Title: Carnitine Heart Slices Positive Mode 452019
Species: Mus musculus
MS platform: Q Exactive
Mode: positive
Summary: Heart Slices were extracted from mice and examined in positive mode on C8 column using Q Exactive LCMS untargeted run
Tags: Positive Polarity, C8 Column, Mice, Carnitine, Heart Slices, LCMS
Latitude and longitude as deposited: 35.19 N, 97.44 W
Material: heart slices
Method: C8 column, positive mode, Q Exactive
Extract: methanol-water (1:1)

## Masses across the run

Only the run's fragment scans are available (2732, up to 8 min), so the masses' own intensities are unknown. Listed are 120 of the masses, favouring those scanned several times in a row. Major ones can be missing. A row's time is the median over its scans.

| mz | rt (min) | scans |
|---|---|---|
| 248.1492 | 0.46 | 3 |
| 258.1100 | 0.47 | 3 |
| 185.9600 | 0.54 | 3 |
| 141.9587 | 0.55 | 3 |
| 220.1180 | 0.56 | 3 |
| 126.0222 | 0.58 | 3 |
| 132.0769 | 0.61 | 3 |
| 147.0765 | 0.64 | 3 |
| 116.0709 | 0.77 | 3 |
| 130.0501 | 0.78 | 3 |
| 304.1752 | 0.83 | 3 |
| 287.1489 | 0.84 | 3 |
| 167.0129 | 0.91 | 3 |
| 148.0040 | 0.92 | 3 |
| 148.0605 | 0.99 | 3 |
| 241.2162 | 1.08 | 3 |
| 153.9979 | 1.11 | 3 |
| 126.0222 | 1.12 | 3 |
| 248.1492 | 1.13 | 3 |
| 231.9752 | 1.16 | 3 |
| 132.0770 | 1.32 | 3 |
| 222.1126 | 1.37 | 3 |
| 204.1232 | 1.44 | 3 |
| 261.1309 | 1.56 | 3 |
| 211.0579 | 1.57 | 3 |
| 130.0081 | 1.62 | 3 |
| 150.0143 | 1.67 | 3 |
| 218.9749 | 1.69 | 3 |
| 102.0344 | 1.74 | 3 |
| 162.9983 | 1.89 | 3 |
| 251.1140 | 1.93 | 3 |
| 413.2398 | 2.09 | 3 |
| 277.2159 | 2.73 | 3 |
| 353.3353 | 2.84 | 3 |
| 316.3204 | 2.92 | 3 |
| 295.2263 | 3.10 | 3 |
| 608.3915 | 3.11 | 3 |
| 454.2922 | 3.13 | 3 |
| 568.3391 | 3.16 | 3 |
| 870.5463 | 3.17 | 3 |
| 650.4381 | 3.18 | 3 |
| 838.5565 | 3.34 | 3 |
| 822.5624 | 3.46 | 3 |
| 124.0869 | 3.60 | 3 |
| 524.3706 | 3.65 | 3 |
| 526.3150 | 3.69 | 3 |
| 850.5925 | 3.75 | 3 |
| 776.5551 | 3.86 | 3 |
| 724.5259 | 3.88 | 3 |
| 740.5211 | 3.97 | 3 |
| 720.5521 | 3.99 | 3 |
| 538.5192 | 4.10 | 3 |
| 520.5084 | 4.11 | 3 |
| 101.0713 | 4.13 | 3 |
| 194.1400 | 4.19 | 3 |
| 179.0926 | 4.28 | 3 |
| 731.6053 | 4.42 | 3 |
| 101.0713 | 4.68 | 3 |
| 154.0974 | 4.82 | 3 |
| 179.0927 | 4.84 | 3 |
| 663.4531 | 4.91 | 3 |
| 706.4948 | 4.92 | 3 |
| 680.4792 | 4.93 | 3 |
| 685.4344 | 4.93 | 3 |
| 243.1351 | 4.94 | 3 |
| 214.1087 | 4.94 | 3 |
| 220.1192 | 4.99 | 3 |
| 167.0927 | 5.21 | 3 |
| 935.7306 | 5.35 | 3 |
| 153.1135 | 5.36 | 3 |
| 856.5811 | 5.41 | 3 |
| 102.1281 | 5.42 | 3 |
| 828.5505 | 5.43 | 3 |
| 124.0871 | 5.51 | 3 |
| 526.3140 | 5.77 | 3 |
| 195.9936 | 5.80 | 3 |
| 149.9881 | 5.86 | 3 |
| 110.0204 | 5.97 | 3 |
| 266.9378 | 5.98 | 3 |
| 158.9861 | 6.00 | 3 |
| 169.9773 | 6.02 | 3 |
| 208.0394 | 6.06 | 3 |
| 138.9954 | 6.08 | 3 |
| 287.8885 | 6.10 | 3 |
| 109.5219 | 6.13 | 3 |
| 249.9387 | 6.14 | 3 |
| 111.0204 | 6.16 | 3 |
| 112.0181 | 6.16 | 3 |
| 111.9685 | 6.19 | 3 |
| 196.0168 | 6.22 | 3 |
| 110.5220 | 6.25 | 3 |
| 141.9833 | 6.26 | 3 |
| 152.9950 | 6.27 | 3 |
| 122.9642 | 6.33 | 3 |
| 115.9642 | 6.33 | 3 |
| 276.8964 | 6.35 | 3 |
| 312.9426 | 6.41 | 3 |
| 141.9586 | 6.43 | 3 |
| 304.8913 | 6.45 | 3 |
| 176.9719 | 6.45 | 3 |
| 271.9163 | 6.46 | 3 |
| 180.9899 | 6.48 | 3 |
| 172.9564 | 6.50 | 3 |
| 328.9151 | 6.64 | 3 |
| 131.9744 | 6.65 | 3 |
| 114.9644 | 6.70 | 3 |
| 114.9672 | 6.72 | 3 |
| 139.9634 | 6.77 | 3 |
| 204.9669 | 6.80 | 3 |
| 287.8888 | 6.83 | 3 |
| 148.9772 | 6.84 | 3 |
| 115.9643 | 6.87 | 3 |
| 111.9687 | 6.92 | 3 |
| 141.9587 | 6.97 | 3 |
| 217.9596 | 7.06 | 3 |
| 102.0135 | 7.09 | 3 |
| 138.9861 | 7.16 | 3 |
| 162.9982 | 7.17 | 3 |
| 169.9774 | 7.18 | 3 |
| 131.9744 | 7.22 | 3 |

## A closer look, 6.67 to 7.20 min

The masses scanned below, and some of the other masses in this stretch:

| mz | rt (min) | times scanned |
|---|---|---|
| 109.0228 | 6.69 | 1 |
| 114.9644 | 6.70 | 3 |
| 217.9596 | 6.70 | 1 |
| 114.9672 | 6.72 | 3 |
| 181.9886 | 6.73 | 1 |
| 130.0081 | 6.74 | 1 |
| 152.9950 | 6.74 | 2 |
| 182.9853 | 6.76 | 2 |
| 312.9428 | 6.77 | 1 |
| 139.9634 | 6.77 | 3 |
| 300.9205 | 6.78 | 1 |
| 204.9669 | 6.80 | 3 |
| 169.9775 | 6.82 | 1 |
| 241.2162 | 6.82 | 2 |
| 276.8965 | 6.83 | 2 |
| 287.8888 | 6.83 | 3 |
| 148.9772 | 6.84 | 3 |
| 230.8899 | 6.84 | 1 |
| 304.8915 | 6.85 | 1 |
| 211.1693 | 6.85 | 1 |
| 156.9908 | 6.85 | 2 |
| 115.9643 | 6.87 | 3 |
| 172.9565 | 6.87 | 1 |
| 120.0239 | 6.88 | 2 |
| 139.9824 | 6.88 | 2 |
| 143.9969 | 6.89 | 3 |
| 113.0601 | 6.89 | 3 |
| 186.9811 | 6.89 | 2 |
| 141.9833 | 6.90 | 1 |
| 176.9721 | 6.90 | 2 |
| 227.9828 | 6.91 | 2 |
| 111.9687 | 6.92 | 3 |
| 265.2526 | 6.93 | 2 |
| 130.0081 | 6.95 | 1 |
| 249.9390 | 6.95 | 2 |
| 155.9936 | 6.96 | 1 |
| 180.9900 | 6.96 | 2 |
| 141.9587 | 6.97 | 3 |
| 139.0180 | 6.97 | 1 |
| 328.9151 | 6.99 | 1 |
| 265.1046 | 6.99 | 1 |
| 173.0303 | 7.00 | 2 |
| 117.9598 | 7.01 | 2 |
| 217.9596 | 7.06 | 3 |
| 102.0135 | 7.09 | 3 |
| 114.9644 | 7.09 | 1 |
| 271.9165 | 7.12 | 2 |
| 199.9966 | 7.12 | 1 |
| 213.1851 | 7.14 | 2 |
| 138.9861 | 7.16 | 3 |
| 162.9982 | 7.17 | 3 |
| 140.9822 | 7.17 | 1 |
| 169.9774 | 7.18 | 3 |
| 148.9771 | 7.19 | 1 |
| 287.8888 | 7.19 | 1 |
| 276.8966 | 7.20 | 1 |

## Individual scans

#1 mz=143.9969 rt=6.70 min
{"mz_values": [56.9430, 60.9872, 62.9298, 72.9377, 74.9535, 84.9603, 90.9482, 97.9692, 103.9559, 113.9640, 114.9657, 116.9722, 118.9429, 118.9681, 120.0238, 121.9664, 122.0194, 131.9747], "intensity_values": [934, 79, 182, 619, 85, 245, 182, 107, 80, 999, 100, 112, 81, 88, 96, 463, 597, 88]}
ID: Reads as inorganic or metal-containing ion.

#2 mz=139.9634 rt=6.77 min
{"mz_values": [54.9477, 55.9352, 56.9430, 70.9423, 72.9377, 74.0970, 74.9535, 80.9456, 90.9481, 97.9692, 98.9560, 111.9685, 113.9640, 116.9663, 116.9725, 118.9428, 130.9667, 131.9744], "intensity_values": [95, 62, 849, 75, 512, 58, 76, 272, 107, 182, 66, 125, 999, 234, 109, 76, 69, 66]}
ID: Reads as inorganic or metal-containing ion.

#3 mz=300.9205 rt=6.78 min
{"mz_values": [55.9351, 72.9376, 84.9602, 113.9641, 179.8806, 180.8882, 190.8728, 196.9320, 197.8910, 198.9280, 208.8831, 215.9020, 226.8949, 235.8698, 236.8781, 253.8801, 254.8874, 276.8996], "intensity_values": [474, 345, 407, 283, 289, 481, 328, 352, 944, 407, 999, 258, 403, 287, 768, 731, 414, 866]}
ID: Reads as inorganic or metal-containing ion.

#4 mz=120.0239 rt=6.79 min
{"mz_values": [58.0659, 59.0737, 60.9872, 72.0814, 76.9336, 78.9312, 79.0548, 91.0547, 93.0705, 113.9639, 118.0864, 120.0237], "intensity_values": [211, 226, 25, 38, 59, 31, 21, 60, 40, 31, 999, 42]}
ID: Unassigned.

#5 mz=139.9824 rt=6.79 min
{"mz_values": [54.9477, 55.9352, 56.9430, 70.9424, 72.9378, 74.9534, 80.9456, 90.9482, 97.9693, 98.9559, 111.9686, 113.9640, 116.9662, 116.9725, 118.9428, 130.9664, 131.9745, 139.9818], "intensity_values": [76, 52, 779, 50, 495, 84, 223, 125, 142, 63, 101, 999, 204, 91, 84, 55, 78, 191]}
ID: Reads as inorganic or metal-containing ion.

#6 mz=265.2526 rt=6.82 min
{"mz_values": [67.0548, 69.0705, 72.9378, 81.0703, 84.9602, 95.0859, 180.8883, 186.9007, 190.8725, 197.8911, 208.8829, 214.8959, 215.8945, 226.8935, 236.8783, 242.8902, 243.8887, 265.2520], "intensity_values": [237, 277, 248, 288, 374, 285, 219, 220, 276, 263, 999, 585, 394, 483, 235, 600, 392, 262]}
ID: Ion formula C18H33O+; adduct and structure open. This scan alone may not settle the call. Much of the strong signal is not assigned to this ion.

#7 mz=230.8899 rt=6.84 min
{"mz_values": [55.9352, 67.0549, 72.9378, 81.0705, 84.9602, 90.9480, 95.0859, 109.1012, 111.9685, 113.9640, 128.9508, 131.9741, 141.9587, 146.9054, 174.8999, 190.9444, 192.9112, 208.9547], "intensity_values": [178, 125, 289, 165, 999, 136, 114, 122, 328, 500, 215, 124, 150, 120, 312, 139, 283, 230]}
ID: Reads as inorganic or metal-containing ion.

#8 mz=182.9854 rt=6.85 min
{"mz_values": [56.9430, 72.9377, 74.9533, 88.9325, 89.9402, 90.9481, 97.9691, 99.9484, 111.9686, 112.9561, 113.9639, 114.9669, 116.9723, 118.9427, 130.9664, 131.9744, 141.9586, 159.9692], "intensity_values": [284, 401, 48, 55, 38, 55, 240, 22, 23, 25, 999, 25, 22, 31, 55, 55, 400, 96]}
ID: Reads as inorganic or metal-containing ion.

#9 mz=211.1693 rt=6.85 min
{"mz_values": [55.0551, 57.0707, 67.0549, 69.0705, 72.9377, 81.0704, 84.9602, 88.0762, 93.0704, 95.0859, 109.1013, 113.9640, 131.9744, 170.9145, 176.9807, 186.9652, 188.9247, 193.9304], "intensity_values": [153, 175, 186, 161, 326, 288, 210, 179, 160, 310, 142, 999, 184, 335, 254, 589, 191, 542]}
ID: Best ion formula, uncertain: C13H23O2+. This spectrum alone may not be enough to confirm it. Much of the strong signal is not assigned to this ion.

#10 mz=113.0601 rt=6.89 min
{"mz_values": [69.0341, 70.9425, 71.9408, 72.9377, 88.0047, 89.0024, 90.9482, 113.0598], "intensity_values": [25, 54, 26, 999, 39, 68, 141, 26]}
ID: Best ion formula, uncertain: C6H9O2+. Possibly formed in the source. Much of the strong signal is not assigned to this ion.

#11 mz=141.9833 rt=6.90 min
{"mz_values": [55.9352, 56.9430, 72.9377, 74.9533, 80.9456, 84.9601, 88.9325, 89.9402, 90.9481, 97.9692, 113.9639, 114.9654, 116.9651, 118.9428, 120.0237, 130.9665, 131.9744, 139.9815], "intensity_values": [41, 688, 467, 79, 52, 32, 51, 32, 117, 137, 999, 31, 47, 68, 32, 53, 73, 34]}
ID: Reads as inorganic or metal-containing ion.

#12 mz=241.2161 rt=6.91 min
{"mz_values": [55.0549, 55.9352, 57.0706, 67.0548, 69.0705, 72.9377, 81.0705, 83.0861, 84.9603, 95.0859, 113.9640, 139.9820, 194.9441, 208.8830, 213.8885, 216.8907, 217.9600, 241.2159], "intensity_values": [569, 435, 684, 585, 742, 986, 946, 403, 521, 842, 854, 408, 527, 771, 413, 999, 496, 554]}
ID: Ion C15H29O2+, likely [M+H]+ of C15H28O2; structure open. Much of the strong signal is not assigned to this ion.

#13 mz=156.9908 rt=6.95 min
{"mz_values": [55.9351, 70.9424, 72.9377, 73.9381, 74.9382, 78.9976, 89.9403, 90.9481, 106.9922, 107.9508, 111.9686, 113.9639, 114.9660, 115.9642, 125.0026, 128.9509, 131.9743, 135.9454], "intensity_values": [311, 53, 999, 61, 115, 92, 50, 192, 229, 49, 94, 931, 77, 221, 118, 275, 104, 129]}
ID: Reads as inorganic or metal-containing ion.

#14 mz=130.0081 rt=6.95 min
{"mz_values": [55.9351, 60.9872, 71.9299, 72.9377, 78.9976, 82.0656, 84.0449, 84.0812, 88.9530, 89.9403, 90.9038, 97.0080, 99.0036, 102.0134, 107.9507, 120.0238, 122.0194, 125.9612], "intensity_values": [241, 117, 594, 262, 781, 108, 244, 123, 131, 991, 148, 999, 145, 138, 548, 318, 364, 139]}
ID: Precursor loses CO to 102.0134.

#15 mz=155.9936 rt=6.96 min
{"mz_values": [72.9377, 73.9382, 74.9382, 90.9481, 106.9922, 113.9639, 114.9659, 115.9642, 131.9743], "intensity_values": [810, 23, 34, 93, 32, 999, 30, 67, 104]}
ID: Reads as inorganic or metal-containing ion.

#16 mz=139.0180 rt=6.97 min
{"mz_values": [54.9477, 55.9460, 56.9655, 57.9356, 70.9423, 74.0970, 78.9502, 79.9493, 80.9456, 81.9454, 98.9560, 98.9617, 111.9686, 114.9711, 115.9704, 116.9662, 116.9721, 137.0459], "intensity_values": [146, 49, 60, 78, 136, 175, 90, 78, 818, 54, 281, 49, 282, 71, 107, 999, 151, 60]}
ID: Reads as inorganic or metal-containing ion.

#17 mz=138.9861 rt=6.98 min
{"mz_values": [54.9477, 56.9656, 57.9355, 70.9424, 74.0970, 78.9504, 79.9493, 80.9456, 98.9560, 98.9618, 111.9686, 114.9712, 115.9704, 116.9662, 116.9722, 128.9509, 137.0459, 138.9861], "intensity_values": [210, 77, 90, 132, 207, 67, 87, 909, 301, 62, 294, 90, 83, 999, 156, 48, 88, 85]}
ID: Reads as inorganic or metal-containing ion.

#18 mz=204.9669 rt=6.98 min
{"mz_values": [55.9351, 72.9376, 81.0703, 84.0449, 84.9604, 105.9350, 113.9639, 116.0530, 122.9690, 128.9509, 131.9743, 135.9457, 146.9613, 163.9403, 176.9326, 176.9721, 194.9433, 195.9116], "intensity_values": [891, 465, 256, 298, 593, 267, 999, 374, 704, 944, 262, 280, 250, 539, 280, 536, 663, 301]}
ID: Reads as inorganic or metal-containing ion.

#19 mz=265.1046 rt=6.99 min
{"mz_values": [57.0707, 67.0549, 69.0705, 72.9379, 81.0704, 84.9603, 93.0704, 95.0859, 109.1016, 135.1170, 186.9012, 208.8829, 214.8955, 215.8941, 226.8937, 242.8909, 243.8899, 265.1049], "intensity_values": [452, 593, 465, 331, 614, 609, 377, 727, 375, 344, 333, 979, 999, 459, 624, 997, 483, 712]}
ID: Best ion formula, uncertain: C12H18NaO5+. This scan alone may not settle the call. Much of the strong signal is not assigned to this ion.

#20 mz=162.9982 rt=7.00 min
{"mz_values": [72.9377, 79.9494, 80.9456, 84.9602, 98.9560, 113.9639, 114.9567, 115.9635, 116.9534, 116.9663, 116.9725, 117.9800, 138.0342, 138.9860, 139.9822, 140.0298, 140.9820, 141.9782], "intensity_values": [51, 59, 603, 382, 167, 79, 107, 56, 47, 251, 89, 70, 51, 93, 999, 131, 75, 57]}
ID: Reads as inorganic or metal-containing ion.

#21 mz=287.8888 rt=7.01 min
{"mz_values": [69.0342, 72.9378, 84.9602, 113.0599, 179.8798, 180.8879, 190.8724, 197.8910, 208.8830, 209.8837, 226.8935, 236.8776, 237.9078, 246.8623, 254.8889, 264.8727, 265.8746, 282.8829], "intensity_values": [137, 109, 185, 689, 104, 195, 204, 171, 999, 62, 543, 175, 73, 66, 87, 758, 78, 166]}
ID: Reads as inorganic or metal-containing ion.

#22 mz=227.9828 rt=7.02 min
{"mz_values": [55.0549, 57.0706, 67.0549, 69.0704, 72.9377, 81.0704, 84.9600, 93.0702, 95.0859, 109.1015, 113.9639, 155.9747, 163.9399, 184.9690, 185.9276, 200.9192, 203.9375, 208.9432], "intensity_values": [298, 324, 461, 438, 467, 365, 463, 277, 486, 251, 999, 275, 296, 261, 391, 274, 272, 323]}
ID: Probably not a sample metabolite as such: iron adduct ion, FeC6H8N2O4+. This scan alone may not settle the call.

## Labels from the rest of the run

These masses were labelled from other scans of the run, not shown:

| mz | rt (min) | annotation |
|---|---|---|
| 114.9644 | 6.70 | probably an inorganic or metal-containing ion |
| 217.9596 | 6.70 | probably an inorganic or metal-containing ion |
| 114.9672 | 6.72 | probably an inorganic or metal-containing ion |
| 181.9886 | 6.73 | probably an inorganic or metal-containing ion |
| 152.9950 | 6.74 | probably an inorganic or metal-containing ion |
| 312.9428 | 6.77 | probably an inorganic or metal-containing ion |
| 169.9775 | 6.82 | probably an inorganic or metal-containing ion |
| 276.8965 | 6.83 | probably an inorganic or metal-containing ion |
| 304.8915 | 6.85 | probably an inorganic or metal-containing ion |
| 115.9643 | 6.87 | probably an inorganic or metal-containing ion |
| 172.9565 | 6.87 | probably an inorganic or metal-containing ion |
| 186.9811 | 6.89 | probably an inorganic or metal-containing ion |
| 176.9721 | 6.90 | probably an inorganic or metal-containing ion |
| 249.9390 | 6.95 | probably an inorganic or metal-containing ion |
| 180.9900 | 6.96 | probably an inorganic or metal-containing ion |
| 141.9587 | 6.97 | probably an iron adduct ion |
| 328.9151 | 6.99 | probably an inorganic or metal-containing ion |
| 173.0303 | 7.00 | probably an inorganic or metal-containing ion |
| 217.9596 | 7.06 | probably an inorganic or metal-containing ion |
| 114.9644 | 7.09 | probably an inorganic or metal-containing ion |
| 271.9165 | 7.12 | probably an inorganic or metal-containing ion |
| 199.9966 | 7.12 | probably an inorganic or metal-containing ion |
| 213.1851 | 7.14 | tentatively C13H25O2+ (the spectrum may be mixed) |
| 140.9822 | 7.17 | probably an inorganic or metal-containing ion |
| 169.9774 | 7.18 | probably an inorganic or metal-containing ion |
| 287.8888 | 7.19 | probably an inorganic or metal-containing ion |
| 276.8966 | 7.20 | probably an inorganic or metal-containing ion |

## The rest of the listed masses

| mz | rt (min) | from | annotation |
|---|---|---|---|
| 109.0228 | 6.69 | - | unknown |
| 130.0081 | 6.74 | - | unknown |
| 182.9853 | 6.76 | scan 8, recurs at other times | probably an inorganic or metal-containing ion (perhaps background, or a peak's tail) |
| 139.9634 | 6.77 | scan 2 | probably an inorganic or metal-containing ion |
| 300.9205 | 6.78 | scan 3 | probably an inorganic or metal-containing ion |
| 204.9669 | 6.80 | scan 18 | probably an inorganic or metal-containing ion |
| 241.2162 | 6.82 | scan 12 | probably C15H28O2 [M+H]+ (the spectrum may be mixed) |
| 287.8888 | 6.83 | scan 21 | probably an inorganic or metal-containing ion |
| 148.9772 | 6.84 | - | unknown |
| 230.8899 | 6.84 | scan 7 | probably an inorganic or metal-containing ion |
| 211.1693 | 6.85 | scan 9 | tentatively C13H23O2+ (the spectrum may be mixed) |
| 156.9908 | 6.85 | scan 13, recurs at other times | probably an inorganic or metal-containing ion (perhaps background, or a peak's tail) |
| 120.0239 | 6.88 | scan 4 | unknown |
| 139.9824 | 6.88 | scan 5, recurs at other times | probably an inorganic or metal-containing ion (perhaps background, or a peak's tail) |
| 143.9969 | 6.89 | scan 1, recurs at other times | probably an inorganic or metal-containing ion (perhaps background, or a peak's tail) |
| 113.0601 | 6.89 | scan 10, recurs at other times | tentatively C6H9O2+ (the spectrum may be mixed) (perhaps background, or a peak's tail) |
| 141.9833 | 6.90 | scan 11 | probably an inorganic or metal-containing ion |
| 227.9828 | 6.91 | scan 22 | probably an iron adduct ion |
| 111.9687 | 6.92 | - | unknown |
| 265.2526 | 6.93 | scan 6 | probably C18H33O+ (the spectrum may be mixed) |
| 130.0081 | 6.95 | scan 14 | unknown |
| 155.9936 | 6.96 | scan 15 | probably an inorganic or metal-containing ion |
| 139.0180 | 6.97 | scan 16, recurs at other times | probably an inorganic or metal-containing ion (perhaps background, or a peak's tail) |
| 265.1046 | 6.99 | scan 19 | tentatively C12H18NaO5+ (the spectrum may be mixed) |
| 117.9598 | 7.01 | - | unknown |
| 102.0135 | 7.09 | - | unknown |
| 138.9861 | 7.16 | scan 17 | probably an inorganic or metal-containing ion |
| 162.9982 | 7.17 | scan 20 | probably an inorganic or metal-containing ion |
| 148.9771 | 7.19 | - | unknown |